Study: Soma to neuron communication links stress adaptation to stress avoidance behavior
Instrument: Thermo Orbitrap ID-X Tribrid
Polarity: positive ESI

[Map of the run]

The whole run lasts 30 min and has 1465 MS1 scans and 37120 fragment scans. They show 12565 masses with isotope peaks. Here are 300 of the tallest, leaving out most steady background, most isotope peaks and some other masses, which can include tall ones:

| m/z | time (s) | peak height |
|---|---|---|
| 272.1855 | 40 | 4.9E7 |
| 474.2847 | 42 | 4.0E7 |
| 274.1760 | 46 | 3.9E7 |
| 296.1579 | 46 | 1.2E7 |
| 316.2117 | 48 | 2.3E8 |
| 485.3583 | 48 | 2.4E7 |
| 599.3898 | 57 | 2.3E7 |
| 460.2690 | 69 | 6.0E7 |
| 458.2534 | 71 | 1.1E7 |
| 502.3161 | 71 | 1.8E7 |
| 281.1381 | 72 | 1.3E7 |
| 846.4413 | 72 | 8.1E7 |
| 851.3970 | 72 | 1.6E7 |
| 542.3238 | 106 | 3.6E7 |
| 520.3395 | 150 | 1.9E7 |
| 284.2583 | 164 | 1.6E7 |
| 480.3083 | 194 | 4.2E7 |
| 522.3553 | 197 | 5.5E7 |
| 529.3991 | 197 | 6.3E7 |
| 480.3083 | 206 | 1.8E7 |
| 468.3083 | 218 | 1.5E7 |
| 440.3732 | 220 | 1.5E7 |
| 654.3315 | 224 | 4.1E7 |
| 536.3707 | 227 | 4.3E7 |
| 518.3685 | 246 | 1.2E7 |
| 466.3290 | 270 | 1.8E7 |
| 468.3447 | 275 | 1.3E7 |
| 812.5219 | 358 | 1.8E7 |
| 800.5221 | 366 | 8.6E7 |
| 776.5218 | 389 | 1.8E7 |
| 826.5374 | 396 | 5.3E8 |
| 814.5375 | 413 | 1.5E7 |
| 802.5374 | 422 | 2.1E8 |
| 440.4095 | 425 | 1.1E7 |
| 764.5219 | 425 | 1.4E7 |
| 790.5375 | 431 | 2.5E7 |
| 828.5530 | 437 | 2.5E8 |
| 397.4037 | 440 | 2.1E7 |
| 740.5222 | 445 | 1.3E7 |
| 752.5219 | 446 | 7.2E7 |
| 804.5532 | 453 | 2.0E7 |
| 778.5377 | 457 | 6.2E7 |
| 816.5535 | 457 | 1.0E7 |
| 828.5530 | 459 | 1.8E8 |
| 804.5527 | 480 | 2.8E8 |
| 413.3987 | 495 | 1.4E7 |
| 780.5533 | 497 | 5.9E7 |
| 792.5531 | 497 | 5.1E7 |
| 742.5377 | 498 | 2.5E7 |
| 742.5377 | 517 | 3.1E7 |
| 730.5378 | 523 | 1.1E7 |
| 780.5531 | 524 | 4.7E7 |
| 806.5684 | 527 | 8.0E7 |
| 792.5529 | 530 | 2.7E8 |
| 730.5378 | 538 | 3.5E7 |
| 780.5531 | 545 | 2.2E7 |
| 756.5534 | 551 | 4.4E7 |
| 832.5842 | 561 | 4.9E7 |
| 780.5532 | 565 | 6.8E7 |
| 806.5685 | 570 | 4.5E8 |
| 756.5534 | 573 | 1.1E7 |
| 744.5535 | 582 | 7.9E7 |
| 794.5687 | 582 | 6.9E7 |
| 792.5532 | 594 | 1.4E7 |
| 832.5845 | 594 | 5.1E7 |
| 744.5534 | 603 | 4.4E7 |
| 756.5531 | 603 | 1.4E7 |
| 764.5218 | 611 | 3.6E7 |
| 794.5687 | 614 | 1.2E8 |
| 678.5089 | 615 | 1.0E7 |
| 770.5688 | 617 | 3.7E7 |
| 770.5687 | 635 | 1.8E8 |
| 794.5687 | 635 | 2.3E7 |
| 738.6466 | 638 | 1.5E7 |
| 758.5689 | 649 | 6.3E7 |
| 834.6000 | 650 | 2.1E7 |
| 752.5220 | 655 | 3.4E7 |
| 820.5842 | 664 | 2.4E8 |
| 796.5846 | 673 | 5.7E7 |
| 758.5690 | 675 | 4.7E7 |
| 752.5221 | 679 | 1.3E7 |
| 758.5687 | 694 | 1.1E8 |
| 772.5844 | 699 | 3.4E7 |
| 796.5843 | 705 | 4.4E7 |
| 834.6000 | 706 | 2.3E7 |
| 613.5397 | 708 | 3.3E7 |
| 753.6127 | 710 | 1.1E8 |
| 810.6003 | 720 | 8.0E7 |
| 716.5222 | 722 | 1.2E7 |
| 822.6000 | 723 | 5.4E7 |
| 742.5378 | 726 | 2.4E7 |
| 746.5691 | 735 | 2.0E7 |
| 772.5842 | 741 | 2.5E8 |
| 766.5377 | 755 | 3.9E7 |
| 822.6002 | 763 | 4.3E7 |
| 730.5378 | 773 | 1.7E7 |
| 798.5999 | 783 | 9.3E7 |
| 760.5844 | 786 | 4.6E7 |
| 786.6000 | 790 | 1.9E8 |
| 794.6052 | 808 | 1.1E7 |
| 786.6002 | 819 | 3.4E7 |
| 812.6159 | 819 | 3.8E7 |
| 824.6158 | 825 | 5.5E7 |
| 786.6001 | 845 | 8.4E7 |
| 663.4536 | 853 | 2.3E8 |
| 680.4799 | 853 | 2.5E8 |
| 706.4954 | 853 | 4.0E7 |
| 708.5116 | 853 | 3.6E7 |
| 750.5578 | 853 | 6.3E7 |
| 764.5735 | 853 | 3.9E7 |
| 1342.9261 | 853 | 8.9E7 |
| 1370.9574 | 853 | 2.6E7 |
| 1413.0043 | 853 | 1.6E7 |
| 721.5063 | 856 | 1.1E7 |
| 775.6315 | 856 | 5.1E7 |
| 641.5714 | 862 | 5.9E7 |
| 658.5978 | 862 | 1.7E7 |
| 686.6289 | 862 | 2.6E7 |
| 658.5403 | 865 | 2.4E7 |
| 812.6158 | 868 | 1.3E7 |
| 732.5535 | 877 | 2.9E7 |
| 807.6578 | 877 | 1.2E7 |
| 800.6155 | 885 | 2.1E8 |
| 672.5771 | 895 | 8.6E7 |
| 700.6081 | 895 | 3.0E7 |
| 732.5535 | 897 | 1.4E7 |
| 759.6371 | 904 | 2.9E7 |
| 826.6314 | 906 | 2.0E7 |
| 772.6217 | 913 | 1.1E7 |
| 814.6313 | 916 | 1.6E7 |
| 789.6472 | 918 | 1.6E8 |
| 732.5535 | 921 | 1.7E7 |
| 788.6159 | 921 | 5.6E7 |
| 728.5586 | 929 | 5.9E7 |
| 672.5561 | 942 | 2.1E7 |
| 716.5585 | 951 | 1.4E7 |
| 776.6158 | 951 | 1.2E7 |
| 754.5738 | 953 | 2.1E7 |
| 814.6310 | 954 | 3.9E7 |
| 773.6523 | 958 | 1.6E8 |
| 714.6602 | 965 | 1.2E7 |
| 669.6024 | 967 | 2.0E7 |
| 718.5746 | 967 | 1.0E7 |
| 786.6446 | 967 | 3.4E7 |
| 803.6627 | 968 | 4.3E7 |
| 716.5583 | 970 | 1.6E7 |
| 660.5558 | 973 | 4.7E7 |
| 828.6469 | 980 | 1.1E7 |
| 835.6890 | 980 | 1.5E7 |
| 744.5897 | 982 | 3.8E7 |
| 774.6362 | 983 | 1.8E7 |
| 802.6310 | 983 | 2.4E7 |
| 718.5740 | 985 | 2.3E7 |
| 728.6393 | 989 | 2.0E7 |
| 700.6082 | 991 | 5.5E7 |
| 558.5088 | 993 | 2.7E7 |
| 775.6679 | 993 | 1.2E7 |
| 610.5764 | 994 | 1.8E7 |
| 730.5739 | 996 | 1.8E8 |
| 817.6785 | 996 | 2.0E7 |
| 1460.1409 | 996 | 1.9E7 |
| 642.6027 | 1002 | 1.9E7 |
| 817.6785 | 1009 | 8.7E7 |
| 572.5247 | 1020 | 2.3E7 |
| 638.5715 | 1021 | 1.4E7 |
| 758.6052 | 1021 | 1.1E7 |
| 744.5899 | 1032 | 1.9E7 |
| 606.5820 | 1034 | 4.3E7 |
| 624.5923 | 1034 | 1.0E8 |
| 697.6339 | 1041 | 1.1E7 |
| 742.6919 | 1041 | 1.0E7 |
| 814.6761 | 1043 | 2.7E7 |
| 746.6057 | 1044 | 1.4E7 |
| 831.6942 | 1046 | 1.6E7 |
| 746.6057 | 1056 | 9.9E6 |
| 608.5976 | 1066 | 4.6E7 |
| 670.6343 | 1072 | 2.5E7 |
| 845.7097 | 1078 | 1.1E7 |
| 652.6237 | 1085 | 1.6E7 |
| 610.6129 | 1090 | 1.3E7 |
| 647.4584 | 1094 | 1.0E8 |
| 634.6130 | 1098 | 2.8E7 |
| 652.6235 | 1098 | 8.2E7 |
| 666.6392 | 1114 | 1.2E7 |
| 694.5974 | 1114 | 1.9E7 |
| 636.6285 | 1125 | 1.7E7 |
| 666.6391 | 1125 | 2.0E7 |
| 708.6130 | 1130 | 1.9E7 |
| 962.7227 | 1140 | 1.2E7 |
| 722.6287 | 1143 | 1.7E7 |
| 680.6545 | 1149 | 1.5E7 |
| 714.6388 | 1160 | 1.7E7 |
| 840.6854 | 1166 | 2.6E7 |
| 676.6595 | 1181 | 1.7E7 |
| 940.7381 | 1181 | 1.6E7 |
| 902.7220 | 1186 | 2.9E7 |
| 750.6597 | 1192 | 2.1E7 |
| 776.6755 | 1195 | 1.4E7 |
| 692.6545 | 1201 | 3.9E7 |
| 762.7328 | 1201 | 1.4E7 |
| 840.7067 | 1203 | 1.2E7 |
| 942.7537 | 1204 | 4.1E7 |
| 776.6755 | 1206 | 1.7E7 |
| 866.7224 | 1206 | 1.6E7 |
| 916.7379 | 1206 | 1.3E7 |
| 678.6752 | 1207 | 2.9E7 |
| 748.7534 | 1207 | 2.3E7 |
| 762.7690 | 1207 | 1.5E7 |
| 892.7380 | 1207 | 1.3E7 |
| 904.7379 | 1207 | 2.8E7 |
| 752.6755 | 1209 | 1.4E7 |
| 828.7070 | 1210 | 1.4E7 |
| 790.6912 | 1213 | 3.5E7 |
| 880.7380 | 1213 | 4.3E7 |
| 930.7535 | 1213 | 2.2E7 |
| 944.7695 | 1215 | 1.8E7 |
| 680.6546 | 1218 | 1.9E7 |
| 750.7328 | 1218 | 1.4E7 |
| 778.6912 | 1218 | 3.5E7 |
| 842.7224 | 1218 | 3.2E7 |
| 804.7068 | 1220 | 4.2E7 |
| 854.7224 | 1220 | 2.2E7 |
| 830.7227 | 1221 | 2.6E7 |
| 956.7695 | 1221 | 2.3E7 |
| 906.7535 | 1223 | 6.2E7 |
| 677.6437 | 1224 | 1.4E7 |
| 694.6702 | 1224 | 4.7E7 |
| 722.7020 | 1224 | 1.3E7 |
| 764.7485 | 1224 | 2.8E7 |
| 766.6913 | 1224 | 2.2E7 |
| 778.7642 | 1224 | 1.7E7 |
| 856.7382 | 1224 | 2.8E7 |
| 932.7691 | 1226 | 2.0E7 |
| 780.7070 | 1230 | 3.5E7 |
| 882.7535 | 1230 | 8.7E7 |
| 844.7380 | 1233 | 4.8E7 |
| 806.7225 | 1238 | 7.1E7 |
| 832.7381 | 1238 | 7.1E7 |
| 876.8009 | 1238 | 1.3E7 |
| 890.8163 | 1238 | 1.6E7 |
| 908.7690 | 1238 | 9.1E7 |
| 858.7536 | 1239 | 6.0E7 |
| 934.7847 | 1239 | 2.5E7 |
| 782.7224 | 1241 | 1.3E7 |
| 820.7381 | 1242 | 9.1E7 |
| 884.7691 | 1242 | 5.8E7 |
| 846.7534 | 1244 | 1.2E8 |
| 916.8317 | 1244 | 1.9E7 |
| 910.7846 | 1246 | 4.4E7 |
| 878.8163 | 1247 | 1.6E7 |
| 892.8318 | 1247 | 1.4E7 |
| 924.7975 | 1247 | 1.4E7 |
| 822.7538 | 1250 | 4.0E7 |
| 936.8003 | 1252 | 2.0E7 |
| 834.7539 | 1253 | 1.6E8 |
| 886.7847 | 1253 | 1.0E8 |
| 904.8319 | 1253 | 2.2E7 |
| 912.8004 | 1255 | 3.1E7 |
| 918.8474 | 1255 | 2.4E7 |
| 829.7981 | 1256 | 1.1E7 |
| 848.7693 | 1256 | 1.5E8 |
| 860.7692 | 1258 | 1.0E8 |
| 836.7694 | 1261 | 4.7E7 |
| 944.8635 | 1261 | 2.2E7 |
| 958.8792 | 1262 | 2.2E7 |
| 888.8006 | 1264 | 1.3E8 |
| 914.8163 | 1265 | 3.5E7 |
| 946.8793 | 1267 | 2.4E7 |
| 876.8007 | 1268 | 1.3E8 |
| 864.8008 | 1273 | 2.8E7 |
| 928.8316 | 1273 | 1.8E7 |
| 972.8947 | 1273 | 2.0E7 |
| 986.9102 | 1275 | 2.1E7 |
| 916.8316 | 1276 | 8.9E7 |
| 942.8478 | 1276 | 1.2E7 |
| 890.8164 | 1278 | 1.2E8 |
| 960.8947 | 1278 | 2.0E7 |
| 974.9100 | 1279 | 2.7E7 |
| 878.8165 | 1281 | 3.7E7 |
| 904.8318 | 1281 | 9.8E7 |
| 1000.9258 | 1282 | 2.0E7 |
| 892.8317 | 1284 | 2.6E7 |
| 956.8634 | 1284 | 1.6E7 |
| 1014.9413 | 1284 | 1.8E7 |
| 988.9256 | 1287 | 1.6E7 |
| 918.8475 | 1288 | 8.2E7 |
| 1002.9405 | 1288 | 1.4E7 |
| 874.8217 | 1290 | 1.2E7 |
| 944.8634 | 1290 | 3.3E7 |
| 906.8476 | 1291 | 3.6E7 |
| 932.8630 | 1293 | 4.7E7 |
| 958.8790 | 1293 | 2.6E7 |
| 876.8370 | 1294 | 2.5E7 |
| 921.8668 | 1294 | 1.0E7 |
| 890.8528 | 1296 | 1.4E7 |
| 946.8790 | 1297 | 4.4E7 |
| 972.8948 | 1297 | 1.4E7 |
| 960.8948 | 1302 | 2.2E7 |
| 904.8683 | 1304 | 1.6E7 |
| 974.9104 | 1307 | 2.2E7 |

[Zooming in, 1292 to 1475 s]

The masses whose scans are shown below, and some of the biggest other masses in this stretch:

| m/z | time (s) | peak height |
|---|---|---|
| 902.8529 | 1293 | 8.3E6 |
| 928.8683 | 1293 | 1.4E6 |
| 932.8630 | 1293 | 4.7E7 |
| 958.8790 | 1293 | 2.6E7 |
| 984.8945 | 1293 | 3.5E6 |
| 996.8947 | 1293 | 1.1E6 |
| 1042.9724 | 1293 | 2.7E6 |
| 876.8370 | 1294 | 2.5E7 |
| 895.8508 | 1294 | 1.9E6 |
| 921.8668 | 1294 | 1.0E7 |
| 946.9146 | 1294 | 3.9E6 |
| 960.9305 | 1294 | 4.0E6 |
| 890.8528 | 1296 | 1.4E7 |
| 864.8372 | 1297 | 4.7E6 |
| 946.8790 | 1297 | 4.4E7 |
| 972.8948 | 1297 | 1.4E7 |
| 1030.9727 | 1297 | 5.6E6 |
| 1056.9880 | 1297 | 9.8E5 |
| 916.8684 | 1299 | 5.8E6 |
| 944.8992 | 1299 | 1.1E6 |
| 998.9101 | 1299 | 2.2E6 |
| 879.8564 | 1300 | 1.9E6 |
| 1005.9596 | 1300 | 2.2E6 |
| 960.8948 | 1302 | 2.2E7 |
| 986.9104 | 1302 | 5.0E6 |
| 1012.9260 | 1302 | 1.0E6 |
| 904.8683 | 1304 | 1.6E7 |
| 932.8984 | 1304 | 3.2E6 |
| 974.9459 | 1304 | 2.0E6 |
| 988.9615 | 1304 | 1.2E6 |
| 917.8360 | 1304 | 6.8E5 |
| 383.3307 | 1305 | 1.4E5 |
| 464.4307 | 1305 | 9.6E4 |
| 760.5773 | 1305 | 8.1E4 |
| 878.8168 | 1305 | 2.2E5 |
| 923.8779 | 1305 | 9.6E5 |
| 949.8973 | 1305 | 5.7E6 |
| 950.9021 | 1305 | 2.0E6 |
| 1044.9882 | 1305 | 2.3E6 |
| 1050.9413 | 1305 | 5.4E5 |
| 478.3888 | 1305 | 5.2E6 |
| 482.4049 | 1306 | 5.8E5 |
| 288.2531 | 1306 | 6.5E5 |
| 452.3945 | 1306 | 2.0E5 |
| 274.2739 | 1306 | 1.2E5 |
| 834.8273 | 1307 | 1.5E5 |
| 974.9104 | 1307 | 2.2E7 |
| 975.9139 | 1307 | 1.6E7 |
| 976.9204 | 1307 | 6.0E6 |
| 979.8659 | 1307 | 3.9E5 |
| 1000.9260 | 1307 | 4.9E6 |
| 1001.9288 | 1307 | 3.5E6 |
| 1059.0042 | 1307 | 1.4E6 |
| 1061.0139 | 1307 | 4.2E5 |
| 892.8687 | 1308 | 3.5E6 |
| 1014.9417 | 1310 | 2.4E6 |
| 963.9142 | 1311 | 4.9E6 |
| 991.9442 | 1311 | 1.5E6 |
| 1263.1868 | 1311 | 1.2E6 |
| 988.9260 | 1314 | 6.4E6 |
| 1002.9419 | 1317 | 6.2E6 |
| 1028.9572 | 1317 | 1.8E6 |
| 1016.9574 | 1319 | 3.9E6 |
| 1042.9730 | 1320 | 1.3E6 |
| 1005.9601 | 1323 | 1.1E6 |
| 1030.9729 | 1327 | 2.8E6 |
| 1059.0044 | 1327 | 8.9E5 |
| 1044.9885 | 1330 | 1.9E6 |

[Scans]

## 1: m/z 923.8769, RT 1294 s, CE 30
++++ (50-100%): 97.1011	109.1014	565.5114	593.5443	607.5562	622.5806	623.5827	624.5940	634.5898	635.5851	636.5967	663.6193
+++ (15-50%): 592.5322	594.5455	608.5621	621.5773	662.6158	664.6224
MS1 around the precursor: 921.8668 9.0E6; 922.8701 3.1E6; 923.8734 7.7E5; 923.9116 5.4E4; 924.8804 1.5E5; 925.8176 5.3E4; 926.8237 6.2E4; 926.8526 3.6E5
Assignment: Best ion formula, uncertain: C57H115N2O6+. This ion alone may not settle the call.

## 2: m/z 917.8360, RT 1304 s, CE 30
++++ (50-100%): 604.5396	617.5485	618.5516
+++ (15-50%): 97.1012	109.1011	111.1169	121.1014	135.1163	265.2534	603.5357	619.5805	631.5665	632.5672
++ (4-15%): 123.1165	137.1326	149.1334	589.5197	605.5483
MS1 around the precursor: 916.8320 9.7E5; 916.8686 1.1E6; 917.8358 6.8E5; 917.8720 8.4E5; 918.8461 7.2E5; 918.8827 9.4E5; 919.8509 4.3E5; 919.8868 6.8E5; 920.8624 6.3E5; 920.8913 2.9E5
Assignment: The ion is C58H110NO6+. What was isolated is the M+1 isotope of that ion. The spectrum may be mixed.

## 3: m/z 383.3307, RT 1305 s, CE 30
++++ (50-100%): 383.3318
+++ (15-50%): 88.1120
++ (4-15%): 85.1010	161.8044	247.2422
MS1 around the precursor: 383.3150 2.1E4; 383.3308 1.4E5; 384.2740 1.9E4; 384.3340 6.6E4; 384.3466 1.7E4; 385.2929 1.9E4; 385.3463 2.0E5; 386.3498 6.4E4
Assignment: Best ion formula, uncertain: C27H43O+. A better scan would help confirm this.

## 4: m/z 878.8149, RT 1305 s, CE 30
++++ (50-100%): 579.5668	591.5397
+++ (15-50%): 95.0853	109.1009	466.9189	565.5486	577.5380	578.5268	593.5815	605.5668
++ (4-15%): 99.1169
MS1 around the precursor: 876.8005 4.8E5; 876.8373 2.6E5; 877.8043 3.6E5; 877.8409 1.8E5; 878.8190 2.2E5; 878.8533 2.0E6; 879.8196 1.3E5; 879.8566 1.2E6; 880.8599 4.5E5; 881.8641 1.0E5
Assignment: The ion is C55H108NO6+. A better scan would help confirm this. The spectrum may be mixed.

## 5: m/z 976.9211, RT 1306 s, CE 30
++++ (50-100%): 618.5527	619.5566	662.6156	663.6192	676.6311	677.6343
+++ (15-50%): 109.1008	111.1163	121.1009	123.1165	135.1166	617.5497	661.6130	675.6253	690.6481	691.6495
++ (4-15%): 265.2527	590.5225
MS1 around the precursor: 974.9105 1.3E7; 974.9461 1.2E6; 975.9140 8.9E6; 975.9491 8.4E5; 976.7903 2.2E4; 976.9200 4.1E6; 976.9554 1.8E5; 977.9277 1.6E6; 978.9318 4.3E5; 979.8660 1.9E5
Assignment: Best ion formula, uncertain: C62H120NO6+. What was isolated is the M+2 isotope of that ion.

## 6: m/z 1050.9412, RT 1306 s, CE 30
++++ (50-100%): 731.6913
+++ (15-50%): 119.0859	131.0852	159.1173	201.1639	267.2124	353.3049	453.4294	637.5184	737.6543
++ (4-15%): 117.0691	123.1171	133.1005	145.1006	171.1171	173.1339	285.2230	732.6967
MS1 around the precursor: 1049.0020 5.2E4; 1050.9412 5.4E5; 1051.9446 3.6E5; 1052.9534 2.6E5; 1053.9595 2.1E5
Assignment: C68H124NO6+; most likely C68H120O6 as [M+NH4]+. No structure assigned.
Peak formulas, by exact mass:
  731.6913 C48H91O4+
  637.5184 C42H69O4+
  453.4294 C29H57O3+
  353.3049 C22H41O3+
  201.1639 C15H21+
  171.1171 C13H15+
  159.1173 C12H15+
  145.1006 C11H13+
  133.1005 C10H13+
  131.0852 C10H11+
  123.1171 C9H15+
  119.0859 C9H11+
  117.0691 C9H9+

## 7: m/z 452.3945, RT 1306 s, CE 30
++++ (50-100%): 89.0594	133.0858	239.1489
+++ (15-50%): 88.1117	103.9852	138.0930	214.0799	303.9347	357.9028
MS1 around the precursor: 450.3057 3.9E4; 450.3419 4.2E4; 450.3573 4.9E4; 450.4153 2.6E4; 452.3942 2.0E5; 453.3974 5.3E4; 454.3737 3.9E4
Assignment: Best ion formula, uncertain: C24H54NO6+. Class: Organooxygen compounds.
Peak formulas, by exact mass:
  239.1489 C10H23O6+

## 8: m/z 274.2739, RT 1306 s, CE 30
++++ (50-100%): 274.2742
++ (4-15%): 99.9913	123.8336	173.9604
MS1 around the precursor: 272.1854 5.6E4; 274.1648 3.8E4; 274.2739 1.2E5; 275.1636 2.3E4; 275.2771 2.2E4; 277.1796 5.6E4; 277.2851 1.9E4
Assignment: Best ion formula, uncertain: C16H36NO2+.

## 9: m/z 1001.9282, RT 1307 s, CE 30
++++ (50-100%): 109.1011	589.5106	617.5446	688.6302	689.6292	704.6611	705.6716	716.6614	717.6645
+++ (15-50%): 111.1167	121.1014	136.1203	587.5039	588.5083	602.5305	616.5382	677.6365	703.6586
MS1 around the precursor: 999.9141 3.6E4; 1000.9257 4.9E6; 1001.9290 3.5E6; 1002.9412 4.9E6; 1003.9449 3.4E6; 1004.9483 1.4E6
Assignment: Best ion formula, uncertain: C64H122NO6+. What was isolated is the M+1 isotope of that ion.

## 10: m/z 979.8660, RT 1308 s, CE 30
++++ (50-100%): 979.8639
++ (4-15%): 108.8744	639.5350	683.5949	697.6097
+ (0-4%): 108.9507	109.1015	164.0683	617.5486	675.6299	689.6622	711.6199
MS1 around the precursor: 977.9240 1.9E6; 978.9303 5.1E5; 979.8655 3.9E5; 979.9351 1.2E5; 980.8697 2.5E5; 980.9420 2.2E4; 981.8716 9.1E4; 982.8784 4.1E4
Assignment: The ion is C62H116NaO6+. This ion alone may not settle the call.

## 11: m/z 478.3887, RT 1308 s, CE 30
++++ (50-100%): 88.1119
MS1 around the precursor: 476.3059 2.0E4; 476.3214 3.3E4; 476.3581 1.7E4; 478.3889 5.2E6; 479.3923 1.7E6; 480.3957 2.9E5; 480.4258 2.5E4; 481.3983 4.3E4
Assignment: The ion is C29H52NO4+. Class: Steroids and steroid derivatives.
Peak formulas, by exact mass:
  88.1119 C5H14N+

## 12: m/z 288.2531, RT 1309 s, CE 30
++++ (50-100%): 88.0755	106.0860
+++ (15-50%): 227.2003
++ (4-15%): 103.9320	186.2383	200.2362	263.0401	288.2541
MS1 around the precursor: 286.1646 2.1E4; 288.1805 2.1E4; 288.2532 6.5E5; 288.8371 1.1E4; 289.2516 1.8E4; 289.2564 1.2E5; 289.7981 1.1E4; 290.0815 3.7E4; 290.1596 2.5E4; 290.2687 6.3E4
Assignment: Lauryl diethanolamide, CCCCCCCCCCCC(=O)N(CCO)CCO or a close isomer (C16H33NO3, [M+H]+).
Peak formulas, by exact mass:
  288.2541 precursor
  227.2003 C14H27O2+ loss of C2H7NO
  200.2362 C13H30N+ loss of C3H4O3
  106.0860 C4H12NO2+
  88.0755 C4H10NO+
Chance of each structure for C16H33NO3 [M+H]+:
  Lauryl diethanolamide, CCCCCCCCCCCC(=O)N(CCO)CCO 0.16
  something else 0.84

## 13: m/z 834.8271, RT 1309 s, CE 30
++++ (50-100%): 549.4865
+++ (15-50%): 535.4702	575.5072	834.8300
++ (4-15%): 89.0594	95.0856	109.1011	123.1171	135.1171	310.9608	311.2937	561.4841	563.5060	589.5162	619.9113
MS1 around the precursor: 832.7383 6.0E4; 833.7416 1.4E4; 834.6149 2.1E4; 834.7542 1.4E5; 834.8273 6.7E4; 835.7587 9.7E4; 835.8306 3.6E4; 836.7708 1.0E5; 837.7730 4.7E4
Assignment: Low-mass fragments fit 109.1011 C8H13+, 95.0856 C7H11+, 89.0594 C4H9O2+. No formula scored well. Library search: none. The spectrum may be mixed.

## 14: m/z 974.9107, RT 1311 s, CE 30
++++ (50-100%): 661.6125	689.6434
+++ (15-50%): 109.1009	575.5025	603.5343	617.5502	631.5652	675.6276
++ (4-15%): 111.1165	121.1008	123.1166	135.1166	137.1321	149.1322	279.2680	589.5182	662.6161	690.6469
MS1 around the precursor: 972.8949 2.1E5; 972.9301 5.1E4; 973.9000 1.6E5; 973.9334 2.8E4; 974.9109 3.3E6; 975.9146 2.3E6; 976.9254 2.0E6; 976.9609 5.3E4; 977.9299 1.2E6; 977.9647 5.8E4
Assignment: triacylglycerol; TG 59:2; C62H116O6; [M+NH4]+.
Peak formulas, by exact mass:
  689.6434 C45H85O4+
  675.6276 C44H83O4+
  661.6125 C43H81O4+
  631.5652 C41H75O4+
  617.5502 C40H73O4+
  603.5343 C39H71O4+
  589.5182 C38H69O4+
  575.5025 C37H67O4+
  279.2680 C19H35O+
  149.1322 C11H17+
  137.1321 C10H17+
  135.1166 C10H15+
  123.1166 C9H15+
  121.1008 C9H13+
  111.1165 C8H15+
  109.1009 C8H13+

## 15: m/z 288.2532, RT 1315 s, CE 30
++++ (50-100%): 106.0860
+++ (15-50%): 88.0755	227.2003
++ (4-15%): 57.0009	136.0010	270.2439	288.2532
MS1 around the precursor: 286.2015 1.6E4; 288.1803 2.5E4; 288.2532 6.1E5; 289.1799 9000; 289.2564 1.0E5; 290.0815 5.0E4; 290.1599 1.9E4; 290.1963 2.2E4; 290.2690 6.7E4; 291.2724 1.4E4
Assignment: Lauryl diethanolamide, CCCCCCCCCCCC(=O)N(CCO)CCO or a close isomer (C16H33NO3, [M+H]+).
Peak formulas, by exact mass:
  288.2532 precursor
  227.2003 C14H27O2+ loss of C2H7NO
  106.0860 C4H12NO2+
  88.0755 C4H10NO+
Chance of each structure for C16H33NO3 [M+H]+:
  Lauryl diethanolamide, CCCCCCCCCCCC(=O)N(CCO)CCO 0.16
  something else 0.84

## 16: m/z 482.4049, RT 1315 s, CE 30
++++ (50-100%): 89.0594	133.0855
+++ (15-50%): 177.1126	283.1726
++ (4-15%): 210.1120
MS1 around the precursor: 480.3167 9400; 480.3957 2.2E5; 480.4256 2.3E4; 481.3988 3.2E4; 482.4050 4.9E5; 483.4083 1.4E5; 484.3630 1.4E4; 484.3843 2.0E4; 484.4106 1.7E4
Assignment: C25H56NO7+; most likely C25H52O7 as [M+NH4]+. No structure assigned.
Chance of each structure for C25H52O7 [M+NH4]+:
  CCCCCCCCCCCCCOCCOCCOCCOCCOCCOCCO 0.28
  CCCCCCCCCCCC(C)OCCOCCOCCOCCOCCOCCO (in silico) 0.06
  something else 0.66

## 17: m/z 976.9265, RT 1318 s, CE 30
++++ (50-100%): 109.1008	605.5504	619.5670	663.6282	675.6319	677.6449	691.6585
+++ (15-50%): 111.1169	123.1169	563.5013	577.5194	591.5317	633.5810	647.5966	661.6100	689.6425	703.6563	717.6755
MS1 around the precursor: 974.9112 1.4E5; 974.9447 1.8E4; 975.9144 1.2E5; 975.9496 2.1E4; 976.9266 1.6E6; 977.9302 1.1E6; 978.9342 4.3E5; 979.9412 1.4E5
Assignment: Level 3: TG 59:1 | C62H118O6 | [M+NH4]+.
Peak formulas, by exact mass:
  717.6755 C47H89O4+
  703.6563 C46H87O4+
  691.6585 C45H87O4+
  689.6425 C45H85O4+
  663.6282 C43H83O4+
  661.6100 C43H81O4+
  647.5966 C42H79O4+
  633.5810 C41H77O4+
  605.5504 C39H73O4+
  591.5317 C38H71O4+
  577.5194 C37H69O4+
  563.5013 C36H67O4+
  123.1169 C9H15+
  111.1169 C8H15+
  109.1008 C8H13+

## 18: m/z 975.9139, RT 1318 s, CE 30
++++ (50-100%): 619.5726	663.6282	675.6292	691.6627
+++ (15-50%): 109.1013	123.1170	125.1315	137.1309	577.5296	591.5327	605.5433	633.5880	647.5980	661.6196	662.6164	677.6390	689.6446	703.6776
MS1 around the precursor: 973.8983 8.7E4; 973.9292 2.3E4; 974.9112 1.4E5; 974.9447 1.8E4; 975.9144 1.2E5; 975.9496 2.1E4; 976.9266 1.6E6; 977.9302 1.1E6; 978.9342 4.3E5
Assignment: Best ion formula, uncertain: C62H120NO6+. What was isolated is the M+1 isotope of that ion.

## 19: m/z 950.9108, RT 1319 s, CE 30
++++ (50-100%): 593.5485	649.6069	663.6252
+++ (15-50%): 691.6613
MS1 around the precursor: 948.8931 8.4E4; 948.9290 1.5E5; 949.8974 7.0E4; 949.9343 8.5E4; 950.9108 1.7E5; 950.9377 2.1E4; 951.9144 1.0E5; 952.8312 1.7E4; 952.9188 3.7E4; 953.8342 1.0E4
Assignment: Best ion formula, uncertain: C60H120NO6+.
Peak formulas, by exact mass:
  663.6252 C43H83O4+
  593.5485 C38H73O4+

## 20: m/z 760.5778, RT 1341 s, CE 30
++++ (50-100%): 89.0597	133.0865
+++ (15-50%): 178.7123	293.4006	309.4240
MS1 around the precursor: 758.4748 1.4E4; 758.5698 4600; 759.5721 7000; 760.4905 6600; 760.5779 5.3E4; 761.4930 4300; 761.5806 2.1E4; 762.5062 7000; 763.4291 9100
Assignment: Tentatively CCCCCCCCCCCCCCOCCOCCOCCOCCOCCOCCOCCOCCOCCOCCOCCOCCO or a related isomer (C38H78O13, [M+NH4]+).
Peak formulas, by exact mass:
  133.0865 C6H13O3+
  89.0597 C4H9O2+
Chance of each structure for C38H78O13 [M+NH4]+:
  CCCCCCCCCCCCCCOCCOCCOCCOCCOCCOCCOCCOCCOCCOCCOCCOCCO 0.38
  something else 0.62

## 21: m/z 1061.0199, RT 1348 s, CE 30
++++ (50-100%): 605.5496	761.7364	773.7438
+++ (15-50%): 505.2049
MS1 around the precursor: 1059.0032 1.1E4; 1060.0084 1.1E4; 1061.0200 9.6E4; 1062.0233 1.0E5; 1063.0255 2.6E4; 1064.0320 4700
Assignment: Best ion formula, uncertain: C68H134NO6+.
Peak formulas, by exact mass:
  761.7364 C50H97O4+
  605.5496 C39H73O4+

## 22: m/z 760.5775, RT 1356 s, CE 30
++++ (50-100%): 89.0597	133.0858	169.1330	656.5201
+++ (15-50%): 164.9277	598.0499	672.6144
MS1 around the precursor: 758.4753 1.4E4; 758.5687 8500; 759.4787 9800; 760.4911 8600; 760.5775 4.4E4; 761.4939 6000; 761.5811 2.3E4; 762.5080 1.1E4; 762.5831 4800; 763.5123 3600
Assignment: Best ion formula, uncertain: C38H82NO13+. A better scan would help confirm this.

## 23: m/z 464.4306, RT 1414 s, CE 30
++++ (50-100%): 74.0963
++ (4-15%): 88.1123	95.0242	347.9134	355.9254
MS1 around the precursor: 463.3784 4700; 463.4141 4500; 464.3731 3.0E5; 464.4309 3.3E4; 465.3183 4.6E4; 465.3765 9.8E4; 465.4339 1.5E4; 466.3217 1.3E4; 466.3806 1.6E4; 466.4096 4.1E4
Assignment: Low-mass fragments fit 95.0242 C4H3N2O+, 88.1123 C5H14N+, 74.0963 C4H12N+. No formula scored well. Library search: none. The spectrum may be mixed.

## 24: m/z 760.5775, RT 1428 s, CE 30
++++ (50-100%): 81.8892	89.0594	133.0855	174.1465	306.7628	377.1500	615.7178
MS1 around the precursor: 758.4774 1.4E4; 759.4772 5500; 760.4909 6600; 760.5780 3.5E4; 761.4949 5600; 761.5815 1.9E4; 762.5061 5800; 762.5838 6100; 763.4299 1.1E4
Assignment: Best ion formula, uncertain: C38H82NO13+. Much of the strong signal is not assigned to this ion.

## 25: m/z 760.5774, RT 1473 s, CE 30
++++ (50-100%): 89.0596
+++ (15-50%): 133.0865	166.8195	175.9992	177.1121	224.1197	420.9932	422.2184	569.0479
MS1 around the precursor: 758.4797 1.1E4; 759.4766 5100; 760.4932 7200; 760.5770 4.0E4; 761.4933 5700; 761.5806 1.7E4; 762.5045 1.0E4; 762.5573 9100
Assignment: Best ion formula, uncertain: C38H82NO13+.
Peak formulas, by exact mass:
  224.1197 C16H16O+•
  177.1121 C8H17O4+
  133.0865 C6H13O3+
  89.0596 C4H9O2+
Chance of each structure for C38H78O13 [M+NH4]+:
  CCCCCCCCCCCCCCOCCOCCOCCOCCOCCOCCOCCOCCOCCOCCOCCOCCO 0.20
  CCCCCCCCOCCOCCOCCOCCOCCOCCOCCOCCOCCOCCOCCOCCOCCCCCC 0.04
  CCCCCCCOCCOCCOCCOCCOCCOCCOCCOCCOCCOCCOCCOCCOCCCCCCC 0.03
  something else 0.73

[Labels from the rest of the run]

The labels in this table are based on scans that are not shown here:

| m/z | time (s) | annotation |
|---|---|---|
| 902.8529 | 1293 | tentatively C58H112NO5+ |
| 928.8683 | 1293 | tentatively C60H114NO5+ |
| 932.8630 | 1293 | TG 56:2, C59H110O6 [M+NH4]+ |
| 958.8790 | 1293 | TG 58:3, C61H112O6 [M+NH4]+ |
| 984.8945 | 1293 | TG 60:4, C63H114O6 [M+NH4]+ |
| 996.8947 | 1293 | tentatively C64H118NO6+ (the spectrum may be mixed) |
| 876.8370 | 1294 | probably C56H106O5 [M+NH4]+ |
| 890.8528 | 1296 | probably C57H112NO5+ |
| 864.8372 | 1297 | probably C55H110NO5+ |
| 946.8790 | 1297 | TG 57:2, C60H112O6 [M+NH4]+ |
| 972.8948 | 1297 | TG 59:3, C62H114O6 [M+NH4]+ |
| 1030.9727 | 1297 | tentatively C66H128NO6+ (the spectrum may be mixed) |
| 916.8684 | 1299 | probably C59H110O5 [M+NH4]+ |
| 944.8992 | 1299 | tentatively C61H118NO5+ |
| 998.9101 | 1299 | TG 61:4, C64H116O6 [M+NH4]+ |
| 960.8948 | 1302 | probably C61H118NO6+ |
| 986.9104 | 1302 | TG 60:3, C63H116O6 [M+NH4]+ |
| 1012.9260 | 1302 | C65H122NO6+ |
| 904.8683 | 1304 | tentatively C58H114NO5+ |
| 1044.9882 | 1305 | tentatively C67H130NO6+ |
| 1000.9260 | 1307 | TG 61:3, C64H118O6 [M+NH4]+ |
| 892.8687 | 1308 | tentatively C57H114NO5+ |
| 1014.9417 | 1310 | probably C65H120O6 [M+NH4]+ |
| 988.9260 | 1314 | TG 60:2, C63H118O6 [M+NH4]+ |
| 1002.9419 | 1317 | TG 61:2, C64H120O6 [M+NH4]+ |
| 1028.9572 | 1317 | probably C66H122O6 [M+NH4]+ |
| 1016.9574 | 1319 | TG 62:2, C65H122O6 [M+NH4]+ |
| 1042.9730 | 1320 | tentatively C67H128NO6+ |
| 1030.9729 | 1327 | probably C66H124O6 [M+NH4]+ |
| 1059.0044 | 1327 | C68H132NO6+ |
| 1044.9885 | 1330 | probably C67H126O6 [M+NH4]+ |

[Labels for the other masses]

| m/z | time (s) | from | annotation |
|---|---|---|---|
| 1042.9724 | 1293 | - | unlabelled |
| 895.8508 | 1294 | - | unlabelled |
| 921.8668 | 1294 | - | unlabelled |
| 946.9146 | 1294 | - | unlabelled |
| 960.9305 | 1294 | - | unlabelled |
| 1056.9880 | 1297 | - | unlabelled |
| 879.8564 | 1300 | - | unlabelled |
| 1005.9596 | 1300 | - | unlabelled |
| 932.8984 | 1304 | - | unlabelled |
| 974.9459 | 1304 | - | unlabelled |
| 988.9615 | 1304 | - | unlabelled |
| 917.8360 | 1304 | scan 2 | perhaps an isotope peak of C58H110NO6+ |
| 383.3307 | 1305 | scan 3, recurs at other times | tentatively C27H43O+ (perhaps background, or a peak's tail) |
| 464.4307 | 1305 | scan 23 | unlabelled |
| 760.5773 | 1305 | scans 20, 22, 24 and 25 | tentatively CCCCCCCCCCCCCCOCCOCCOCCOCCOCCOCCOCCOCCOCCOCCOCCOCCO or an isomer, C38H78O13 [M+NH4]+, usually a lab contaminant |
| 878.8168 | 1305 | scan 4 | probably C55H108NO6+ (the spectrum may be mixed) |
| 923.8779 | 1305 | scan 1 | tentatively C57H115N2O6+ |
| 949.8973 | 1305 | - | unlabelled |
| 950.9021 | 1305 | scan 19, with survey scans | probably an isotope peak of 949.8973, and not the ion that its scan alone suggests |
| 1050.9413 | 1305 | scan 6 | probably C68H120O6 [M+NH4]+ |
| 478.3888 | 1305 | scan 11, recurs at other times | C29H52NO4+ (perhaps background, or a peak's tail) |
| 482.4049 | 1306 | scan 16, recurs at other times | probably C25H52O7 [M+NH4]+ (perhaps background, or a peak's tail) |
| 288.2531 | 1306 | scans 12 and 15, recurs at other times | Lauryl diethanolamide or an isomer, C16H33NO3 [M+H]+, usually a lab contaminant (perhaps background, or a peak's tail) |
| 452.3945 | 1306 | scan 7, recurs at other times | tentatively C24H54NO6+ (perhaps background, or a peak's tail) |
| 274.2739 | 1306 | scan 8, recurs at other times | tentatively C16H36NO2+ (perhaps background, or a peak's tail) |
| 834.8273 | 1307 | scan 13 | unlabelled |
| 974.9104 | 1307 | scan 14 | TG 59:2, C62H116O6 [M+NH4]+ |
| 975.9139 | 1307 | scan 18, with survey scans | probably an isotope peak of 974.9104 |
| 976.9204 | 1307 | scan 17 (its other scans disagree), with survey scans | probably an isotope peak of 974.9104, and not the ion that its scan alone suggests |
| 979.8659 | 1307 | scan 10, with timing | probably [M+Na]+ of the molecule that gives 974.9104 (TG 59:2) |
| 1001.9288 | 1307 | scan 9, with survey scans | probably an isotope peak of 1000.9260 |
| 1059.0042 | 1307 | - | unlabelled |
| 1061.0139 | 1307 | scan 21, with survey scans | probably an isotope peak of 1059.0042, and not the ion that its scan alone suggests |
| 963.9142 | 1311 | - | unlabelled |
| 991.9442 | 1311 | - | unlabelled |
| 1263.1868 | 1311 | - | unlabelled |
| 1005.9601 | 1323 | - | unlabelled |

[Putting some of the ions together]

- At 1307 s, 2 masses probably come from one molecule, TG 59:2 (C62H116O6): 974.9104 [M+NH4]+ and 979.8659 [M+Na]+.